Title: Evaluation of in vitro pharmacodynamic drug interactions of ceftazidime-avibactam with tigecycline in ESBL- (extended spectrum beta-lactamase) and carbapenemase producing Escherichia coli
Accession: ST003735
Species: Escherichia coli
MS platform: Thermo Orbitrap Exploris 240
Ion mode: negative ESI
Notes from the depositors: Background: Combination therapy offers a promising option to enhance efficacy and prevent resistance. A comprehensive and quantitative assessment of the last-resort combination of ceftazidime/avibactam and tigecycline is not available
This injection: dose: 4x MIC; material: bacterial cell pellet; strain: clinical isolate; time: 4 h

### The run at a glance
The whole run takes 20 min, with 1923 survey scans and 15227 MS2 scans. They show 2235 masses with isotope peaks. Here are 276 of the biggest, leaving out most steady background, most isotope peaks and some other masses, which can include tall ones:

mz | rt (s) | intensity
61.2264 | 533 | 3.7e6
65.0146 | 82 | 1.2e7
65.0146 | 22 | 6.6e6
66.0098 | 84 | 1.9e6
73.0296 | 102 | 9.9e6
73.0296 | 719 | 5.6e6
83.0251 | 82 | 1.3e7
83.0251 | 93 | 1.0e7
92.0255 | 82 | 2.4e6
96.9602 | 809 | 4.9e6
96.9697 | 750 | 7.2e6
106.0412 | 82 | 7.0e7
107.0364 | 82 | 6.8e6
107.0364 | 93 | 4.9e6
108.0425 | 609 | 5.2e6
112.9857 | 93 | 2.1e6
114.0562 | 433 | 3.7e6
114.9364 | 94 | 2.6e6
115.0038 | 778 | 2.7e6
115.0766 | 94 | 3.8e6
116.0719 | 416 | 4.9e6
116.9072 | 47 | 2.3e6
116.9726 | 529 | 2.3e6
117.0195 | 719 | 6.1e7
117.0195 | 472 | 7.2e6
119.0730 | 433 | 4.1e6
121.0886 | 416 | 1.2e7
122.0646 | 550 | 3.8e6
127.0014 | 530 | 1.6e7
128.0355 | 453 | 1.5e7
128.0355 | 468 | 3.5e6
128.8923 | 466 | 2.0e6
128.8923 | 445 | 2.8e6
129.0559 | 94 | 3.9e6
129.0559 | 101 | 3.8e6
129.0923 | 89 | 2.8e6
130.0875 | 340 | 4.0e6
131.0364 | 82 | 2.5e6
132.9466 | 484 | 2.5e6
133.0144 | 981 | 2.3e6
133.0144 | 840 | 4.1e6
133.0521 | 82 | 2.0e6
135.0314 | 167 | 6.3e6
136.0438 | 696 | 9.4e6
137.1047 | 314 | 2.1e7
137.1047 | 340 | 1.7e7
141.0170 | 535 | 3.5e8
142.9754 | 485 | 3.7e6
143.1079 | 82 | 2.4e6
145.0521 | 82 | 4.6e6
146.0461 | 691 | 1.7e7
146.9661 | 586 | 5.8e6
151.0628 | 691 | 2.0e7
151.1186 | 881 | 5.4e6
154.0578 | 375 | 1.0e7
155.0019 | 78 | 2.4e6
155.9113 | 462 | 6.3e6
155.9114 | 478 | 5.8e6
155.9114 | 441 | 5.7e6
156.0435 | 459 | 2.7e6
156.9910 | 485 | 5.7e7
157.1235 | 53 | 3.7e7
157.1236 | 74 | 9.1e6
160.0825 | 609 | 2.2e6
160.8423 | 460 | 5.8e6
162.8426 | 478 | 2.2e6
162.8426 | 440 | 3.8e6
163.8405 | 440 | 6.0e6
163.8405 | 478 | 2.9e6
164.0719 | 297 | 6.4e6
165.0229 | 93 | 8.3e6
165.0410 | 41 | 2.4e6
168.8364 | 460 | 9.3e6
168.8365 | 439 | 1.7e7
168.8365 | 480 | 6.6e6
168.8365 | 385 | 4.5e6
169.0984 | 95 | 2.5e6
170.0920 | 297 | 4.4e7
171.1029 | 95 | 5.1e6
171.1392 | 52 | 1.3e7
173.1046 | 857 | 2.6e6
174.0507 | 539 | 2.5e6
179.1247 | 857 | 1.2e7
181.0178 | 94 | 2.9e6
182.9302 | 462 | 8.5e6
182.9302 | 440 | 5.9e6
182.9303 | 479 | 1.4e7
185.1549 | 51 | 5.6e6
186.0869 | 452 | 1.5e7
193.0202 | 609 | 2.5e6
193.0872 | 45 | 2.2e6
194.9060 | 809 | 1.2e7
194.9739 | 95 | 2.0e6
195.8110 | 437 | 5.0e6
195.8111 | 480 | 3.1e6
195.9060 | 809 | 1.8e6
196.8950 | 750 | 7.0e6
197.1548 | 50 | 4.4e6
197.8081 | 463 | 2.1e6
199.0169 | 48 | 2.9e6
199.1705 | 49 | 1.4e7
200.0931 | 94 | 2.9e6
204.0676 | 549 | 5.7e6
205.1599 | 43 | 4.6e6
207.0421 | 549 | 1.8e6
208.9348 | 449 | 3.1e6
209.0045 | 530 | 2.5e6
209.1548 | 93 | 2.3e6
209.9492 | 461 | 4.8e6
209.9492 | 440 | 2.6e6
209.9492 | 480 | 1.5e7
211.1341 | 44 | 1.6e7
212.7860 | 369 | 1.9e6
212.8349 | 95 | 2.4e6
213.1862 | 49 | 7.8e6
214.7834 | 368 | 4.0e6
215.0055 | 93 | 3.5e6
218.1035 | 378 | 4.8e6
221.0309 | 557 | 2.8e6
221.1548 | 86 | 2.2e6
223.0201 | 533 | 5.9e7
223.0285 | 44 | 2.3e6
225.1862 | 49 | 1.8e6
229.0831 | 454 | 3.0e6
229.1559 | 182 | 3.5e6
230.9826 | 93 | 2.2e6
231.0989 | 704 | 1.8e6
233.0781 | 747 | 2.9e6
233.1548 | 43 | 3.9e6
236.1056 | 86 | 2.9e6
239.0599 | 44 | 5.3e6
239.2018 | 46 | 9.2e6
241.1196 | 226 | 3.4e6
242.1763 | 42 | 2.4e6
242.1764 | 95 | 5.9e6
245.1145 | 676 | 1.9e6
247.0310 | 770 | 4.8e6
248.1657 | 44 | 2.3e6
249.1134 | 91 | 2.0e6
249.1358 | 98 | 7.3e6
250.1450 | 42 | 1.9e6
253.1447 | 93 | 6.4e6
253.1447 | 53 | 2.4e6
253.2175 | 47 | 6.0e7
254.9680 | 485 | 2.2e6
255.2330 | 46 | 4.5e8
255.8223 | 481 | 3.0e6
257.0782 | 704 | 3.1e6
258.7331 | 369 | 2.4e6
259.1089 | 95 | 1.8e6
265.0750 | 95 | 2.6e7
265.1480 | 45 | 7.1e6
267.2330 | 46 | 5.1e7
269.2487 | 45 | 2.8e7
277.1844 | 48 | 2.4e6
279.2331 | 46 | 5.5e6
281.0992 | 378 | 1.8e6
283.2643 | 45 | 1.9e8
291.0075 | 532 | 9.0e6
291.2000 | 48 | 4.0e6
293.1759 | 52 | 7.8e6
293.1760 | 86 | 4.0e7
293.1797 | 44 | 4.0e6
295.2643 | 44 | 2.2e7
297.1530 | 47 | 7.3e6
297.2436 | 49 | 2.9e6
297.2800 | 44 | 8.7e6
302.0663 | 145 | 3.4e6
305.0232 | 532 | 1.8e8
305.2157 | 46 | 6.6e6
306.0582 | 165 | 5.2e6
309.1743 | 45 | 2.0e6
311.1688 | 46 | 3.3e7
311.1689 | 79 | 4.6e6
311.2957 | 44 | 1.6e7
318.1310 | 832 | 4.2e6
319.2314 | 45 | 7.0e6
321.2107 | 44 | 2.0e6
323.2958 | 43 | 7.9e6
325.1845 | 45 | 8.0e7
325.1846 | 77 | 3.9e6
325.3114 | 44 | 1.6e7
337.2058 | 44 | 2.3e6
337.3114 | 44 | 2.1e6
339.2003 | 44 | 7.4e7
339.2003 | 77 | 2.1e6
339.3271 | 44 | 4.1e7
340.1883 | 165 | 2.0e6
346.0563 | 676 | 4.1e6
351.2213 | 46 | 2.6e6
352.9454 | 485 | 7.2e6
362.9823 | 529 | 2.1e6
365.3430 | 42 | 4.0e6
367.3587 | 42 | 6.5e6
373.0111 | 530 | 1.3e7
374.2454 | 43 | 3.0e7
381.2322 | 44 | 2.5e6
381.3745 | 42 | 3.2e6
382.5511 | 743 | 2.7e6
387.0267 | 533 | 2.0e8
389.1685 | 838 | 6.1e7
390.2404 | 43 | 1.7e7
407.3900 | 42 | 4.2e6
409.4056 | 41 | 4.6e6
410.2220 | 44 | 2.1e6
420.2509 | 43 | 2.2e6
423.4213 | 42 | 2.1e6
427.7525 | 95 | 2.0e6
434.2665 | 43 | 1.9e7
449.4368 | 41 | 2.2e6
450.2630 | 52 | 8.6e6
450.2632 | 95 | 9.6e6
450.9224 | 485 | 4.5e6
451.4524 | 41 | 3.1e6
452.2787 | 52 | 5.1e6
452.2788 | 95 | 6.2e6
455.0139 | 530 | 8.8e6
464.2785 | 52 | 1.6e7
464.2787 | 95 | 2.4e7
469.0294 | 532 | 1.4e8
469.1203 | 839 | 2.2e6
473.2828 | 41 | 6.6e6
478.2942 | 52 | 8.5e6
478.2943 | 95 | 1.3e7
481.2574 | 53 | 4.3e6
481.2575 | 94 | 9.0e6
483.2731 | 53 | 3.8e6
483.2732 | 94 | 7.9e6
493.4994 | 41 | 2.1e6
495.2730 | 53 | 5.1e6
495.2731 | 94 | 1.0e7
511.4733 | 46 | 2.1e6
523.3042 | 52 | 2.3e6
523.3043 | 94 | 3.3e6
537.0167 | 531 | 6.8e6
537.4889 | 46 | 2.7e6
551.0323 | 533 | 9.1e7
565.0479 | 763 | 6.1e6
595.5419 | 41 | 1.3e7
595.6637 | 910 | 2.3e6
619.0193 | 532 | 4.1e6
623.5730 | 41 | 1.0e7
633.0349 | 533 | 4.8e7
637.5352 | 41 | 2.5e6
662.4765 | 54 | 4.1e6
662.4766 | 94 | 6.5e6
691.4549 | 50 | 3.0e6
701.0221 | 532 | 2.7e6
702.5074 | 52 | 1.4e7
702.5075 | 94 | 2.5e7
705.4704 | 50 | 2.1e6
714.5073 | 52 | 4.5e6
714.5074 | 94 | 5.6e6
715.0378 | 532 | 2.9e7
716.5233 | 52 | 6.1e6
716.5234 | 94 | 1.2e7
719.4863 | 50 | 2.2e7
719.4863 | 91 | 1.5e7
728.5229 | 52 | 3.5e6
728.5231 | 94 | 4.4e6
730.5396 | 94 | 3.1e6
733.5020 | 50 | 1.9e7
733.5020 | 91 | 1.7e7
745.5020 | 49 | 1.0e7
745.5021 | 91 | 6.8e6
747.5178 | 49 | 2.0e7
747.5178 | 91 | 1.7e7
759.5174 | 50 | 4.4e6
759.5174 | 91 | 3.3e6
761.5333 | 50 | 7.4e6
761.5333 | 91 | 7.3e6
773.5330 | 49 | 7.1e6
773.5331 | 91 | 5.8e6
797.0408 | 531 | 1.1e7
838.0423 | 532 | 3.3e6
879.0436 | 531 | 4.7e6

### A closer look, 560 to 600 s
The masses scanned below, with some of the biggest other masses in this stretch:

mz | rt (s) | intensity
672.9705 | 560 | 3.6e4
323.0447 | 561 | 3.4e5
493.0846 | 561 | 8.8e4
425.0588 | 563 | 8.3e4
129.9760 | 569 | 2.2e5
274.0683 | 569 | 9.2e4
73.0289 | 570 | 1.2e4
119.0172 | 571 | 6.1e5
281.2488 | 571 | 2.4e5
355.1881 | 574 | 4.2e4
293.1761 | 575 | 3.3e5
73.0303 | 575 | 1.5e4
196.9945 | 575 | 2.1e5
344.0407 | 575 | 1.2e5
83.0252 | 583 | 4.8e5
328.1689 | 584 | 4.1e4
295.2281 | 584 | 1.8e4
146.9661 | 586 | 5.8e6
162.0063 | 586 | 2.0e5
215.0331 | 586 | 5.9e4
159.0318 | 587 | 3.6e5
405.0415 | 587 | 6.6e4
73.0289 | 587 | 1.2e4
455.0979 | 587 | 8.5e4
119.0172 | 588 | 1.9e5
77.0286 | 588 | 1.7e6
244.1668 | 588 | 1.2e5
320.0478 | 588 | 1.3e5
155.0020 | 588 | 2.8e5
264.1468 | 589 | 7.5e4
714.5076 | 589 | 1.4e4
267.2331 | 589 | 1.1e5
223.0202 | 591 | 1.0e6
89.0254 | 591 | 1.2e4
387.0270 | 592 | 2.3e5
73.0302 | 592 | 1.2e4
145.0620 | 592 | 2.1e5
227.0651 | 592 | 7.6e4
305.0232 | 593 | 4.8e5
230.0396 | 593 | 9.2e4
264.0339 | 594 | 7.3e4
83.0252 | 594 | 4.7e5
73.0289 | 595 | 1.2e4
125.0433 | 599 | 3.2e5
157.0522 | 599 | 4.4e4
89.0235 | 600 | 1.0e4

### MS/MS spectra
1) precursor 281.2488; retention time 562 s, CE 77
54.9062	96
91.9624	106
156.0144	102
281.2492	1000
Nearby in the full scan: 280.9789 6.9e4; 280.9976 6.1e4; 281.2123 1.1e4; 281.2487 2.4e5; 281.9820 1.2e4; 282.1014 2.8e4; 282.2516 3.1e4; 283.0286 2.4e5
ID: Ion formula C18H33O2-; adduct and structure open.

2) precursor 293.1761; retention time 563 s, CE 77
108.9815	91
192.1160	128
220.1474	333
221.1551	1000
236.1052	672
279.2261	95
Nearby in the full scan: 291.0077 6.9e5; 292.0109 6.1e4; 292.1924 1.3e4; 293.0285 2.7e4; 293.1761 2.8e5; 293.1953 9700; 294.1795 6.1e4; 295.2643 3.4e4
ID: C17H25O4- fits the precursor's mass; [M+CH3COO]- of C15H22O2. Structure not assigned.
Assigned peaks: 236.1052 = C13H16O4-•; 221.1551 = C14H21O2- (C3H4O2 lost); 220.1474 = C14H20O2-•; 192.1160 = C12H16O2-•

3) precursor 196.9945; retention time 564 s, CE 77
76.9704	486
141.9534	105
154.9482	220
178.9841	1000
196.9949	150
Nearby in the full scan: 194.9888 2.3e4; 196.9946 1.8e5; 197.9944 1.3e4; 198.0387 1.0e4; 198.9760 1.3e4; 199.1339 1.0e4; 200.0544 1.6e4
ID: Reads as inorganic or metal-containing ion. A better scan would help confirm this. Estimated probability 0.78.

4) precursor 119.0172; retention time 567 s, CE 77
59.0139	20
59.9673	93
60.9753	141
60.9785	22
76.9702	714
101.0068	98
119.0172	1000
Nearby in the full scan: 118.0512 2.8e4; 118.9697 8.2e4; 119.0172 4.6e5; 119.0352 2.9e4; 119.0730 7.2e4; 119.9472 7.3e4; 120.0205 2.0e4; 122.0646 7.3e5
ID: Ion formula probably C4H7O2S-. Estimated probability 0.51.
Assigned peaks: 119.0172 = precursor; 101.0068 = C4H5OS- (H2O lost); 76.9702 = CHO2S- (C3H6 lost); 60.9753 = CHOS- (C3H6O lost)

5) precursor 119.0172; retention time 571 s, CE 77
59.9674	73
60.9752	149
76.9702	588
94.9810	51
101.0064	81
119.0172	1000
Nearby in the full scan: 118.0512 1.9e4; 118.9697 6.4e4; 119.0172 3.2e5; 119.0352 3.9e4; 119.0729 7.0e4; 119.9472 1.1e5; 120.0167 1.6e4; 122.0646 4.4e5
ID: Ion formula probably C4H7O2S-. Estimated probability 0.51.
Assigned peaks: 119.0172 = precursor; 101.0064 = C4H5OS- (H2O lost); 76.9702 = CHO2S- (C3H6 lost); 60.9752 = CHOS- (C3H6O lost)

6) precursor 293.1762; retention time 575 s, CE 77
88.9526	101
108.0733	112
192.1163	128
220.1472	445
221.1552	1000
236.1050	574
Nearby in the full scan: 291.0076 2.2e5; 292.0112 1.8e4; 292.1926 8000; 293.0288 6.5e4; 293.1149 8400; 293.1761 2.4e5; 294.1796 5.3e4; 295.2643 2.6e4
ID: Ion C17H25O4-; neutral C15H22O2, RDBE 5; structure open.
Assigned peaks: 236.1050 = C13H16O4-•; 221.1552 = C14H21O2- (C3H4O2 lost); 220.1472 = C14H20O2-•; 192.1163 = C12H16O2-•

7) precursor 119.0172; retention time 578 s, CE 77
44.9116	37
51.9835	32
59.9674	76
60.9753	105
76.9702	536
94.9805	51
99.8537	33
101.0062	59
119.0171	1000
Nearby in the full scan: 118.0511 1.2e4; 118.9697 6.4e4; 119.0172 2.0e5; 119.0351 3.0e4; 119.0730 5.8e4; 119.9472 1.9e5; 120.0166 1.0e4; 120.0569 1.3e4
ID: Ion formula probably C4H7O2S-. Estimated probability 0.51.
Assigned peaks: 119.0171 = precursor; 101.0062 = C4H5OS- (H2O lost); 76.9702 = CHO2S- (C3H6 lost); 60.9753 = CHOS- (C3H6O lost)

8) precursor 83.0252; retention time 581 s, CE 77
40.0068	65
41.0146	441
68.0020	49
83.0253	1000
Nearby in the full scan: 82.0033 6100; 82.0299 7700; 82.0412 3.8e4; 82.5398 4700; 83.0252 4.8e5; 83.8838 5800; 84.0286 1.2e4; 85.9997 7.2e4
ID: Ion C3H3N2O-, likely [M-H]- of C3H4N2O; structure open. Estimated probability 0.99.
Possible structures for C3H4N2O [M-H]- (probability): N-cyanoacetamide, CC(=O)NC#N, p=0.43; other, p=0.57
Assigned peaks: 83.0253 = precursor; 68.0020 = C2N2O-•

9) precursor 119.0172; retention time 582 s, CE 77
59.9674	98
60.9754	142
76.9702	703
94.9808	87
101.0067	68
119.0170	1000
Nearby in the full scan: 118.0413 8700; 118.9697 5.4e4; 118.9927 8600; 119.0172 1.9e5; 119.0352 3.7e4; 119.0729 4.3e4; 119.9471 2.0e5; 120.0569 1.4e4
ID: Ion formula probably C4H7O2S-. Estimated probability 0.51.
Assigned peaks: 119.0170 = precursor; 101.0067 = C4H5OS- (H2O lost); 76.9702 = CHO2S- (C3H6 lost); 60.9754 = CHOS- (C3H6O lost)

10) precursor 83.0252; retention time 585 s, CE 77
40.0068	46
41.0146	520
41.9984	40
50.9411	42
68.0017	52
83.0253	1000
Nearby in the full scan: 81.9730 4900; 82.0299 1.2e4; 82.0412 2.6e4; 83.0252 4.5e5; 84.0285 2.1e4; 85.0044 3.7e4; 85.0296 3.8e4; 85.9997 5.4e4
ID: Ion C3H3N2O-, likely [M-H]- of C3H4N2O; structure open. Estimated probability 0.98.
Possible structures for C3H4N2O [M-H]- (probability): N-cyanoacetamide, CC(=O)NC#N, p=0.43; other, p=0.57
Assigned peaks: 83.0253 = precursor; 41.9984 = CNO- (C2H3N lost)

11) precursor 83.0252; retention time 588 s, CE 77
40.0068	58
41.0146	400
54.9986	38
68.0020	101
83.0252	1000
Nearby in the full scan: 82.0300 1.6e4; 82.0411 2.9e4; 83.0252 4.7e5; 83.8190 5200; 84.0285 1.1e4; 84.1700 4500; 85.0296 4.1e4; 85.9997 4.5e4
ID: Ion C3H3N2O-, likely [M-H]- of C3H4N2O; structure open. Estimated probability 0.99.
Possible structures for C3H4N2O [M-H]- (probability): N-cyanoacetamide, CC(=O)NC#N, p=0.43; other, p=0.57
Assigned peaks: 83.0252 = precursor; 68.0020 = C2N2O-•

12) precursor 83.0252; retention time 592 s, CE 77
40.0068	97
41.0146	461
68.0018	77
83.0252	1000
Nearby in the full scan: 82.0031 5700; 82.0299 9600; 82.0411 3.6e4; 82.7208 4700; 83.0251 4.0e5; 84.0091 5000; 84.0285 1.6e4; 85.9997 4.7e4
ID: Ion C3H3N2O-, likely [M-H]- of C3H4N2O; structure open. Estimated probability 0.99.
Possible structures for C3H4N2O [M-H]- (probability): N-cyanoacetamide, CC(=O)NC#N, p=0.43; other, p=0.57
Assigned peaks: 83.0252 = precursor; 68.0018 = C2N2O-•

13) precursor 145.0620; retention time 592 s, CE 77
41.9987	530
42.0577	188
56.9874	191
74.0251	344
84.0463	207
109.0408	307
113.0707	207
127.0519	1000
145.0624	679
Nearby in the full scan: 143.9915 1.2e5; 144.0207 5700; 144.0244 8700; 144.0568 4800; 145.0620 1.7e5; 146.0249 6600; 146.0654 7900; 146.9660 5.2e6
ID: [M-H]- of C5H10N2O3, probably Glutamine, NC(=O)CCC(N)C(=O)O. Estimated probability 0.88. Likely class: Carboxylic acids and derivatives.
Possible structures for C5H10N2O3 [M-H]- (probability): Glutamine, NC(=O)CCC(N)C(=O)O, p=0.88; other, p=0.12
Assigned peaks: 145.0624 = precursor; 127.0519 = C5H7N2O2- (H2O lost); 109.0408 = C5H5N2O- (2 H2O lost); 84.0463 = C4H6NO- (CH3NO2 lost); 74.0251 = C2H4NO2- glycinate; 41.9987 = CNO- cyanate

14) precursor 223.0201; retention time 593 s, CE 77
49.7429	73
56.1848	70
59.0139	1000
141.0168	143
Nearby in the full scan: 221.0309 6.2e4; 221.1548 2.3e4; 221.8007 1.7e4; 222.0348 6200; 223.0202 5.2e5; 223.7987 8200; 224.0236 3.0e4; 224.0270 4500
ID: Probably not a sample metabolite as such: salt cluster ion, C6H9O6Na2-. Estimated probability 0.97.

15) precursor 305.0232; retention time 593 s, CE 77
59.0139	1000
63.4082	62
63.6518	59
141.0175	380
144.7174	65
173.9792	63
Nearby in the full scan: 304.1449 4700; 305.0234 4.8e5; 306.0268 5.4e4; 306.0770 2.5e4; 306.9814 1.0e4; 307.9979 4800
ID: Probably not a sample metabolite as such: salt cluster ion, C8H12O8Na3-. A better scan would help confirm this. Estimated probability 0.95.

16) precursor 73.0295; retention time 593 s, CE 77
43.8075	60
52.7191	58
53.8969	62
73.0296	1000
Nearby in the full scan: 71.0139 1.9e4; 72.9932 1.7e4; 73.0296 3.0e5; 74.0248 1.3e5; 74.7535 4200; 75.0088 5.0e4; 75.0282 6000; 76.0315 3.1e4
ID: Ion formula C3H5O2-; adduct and structure open. A better scan would help confirm this.

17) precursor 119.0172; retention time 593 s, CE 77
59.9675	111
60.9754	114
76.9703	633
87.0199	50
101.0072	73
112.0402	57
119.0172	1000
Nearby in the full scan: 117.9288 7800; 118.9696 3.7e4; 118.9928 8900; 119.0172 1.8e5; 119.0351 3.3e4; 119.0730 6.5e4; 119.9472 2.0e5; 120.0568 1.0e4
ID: Ion formula probably C4H7O2S-. Estimated probability 0.51. Likely class: Sulfonyls.
Assigned peaks: 119.0172 = precursor; 101.0072 = C4H5OS- (H2O lost); 76.9703 = CHO2S- (C3H6 lost); 60.9754 = CHOS- (C3H6O lost)

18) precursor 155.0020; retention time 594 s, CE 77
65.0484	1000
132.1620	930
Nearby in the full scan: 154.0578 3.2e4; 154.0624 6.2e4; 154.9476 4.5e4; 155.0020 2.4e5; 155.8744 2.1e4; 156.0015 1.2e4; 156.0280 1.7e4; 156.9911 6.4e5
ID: Ion formula probably C3H7O5S-. A better scan would help confirm this.

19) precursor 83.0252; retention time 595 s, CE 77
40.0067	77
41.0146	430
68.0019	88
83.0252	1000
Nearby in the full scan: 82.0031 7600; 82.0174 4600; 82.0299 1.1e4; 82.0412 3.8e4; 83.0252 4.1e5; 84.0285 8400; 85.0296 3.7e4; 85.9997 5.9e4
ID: Ion C3H3N2O-, likely [M-H]- of C3H4N2O; structure open. Estimated probability 0.99.
Possible structures for C3H4N2O [M-H]- (probability): N-cyanoacetamide, CC(=O)NC#N, p=0.43; other, p=0.57
Assigned peaks: 83.0252 = precursor; 68.0019 = C2N2O-•

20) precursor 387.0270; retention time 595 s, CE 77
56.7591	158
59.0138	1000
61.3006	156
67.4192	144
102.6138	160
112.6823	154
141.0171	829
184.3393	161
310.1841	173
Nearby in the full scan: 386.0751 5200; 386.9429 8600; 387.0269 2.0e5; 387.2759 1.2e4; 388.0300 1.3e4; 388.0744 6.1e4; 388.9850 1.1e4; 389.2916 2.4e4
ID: Probably not a sample metabolite as such: salt cluster ion, C10H15O10Na4-. A better scan would help confirm this. Estimated probability 0.82.

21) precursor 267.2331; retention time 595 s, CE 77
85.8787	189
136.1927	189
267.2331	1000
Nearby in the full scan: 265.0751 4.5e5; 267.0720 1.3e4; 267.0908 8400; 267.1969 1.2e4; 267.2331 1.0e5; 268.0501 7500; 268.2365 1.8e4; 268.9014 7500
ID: Ion formula probably C17H31O2-. A better scan would help confirm this.

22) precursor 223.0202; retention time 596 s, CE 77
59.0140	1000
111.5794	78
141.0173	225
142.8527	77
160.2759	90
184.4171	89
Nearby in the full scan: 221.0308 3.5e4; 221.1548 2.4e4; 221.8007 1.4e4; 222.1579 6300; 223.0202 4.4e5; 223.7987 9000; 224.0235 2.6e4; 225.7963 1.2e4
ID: Probably not a sample metabolite as such: salt cluster ion, C6H9O6Na2-. A better scan would help confirm this. Estimated probability 0.95.

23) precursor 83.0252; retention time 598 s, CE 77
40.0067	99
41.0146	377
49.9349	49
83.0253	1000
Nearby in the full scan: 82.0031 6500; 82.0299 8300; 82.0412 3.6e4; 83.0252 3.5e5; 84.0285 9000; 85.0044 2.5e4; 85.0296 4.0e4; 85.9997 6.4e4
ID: Ion formula C3H3N2O-; adduct and structure open. Estimated probability 1.00.

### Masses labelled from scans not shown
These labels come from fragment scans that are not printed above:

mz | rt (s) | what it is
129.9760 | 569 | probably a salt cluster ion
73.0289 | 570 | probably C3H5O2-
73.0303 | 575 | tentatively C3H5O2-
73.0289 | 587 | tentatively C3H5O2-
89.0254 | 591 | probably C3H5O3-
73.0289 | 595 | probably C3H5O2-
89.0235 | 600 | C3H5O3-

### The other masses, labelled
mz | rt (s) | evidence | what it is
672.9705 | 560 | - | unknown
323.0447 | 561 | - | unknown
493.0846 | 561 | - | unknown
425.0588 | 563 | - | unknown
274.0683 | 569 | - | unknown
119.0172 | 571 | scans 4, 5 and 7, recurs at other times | tentatively C4H7O2S- (perhaps background, or a peak's tail)
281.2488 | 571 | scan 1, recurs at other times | probably C18H33O2- (perhaps background, or a peak's tail)
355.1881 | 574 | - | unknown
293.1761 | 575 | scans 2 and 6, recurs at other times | probably C15H22O2 [M+CH3COO]- (perhaps background, or a peak's tail)
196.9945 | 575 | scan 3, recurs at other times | probably an inorganic or metal-containing ion (perhaps background, or a peak's tail)
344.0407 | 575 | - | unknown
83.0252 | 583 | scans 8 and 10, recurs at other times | probably C3H4N2O [M-H]- (perhaps background, or a peak's tail)
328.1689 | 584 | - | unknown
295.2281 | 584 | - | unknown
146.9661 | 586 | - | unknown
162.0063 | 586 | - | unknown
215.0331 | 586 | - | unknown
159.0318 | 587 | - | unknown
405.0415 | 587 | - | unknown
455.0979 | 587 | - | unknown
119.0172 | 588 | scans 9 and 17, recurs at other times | tentatively C4H7O2S- (perhaps background, or a peak's tail)
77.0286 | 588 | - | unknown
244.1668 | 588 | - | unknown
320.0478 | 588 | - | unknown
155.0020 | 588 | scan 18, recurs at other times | tentatively C3H7O5S- (perhaps background, or a peak's tail)
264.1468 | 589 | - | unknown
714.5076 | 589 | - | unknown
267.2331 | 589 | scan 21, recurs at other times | tentatively C17H31O2- (perhaps background, or a peak's tail)
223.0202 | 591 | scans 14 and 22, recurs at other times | probably a salt cluster ion (perhaps background, or a peak's tail)
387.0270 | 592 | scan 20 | probably a salt cluster ion
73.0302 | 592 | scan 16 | probably C3H5O2-
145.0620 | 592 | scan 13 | likely Glutamine, C5H10N2O3 [M-H]-
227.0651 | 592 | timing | probably [M-H+CH3COONa]- of the molecule that gives 145.0620 (likely Glutamine)
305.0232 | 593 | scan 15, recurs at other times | probably a salt cluster ion (perhaps background, or a peak's tail)
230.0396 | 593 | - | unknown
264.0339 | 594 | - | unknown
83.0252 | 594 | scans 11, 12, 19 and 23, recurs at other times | probably C3H4N2O [M-H]- (perhaps background, or a peak's tail)
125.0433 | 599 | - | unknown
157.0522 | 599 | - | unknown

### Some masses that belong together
- At 592 s, 2 masses probably come from one molecule, likely Glutamine (C5H10N2O3): 145.0620 [M-H]- and 227.0651 [M-H+CH3COONa]-.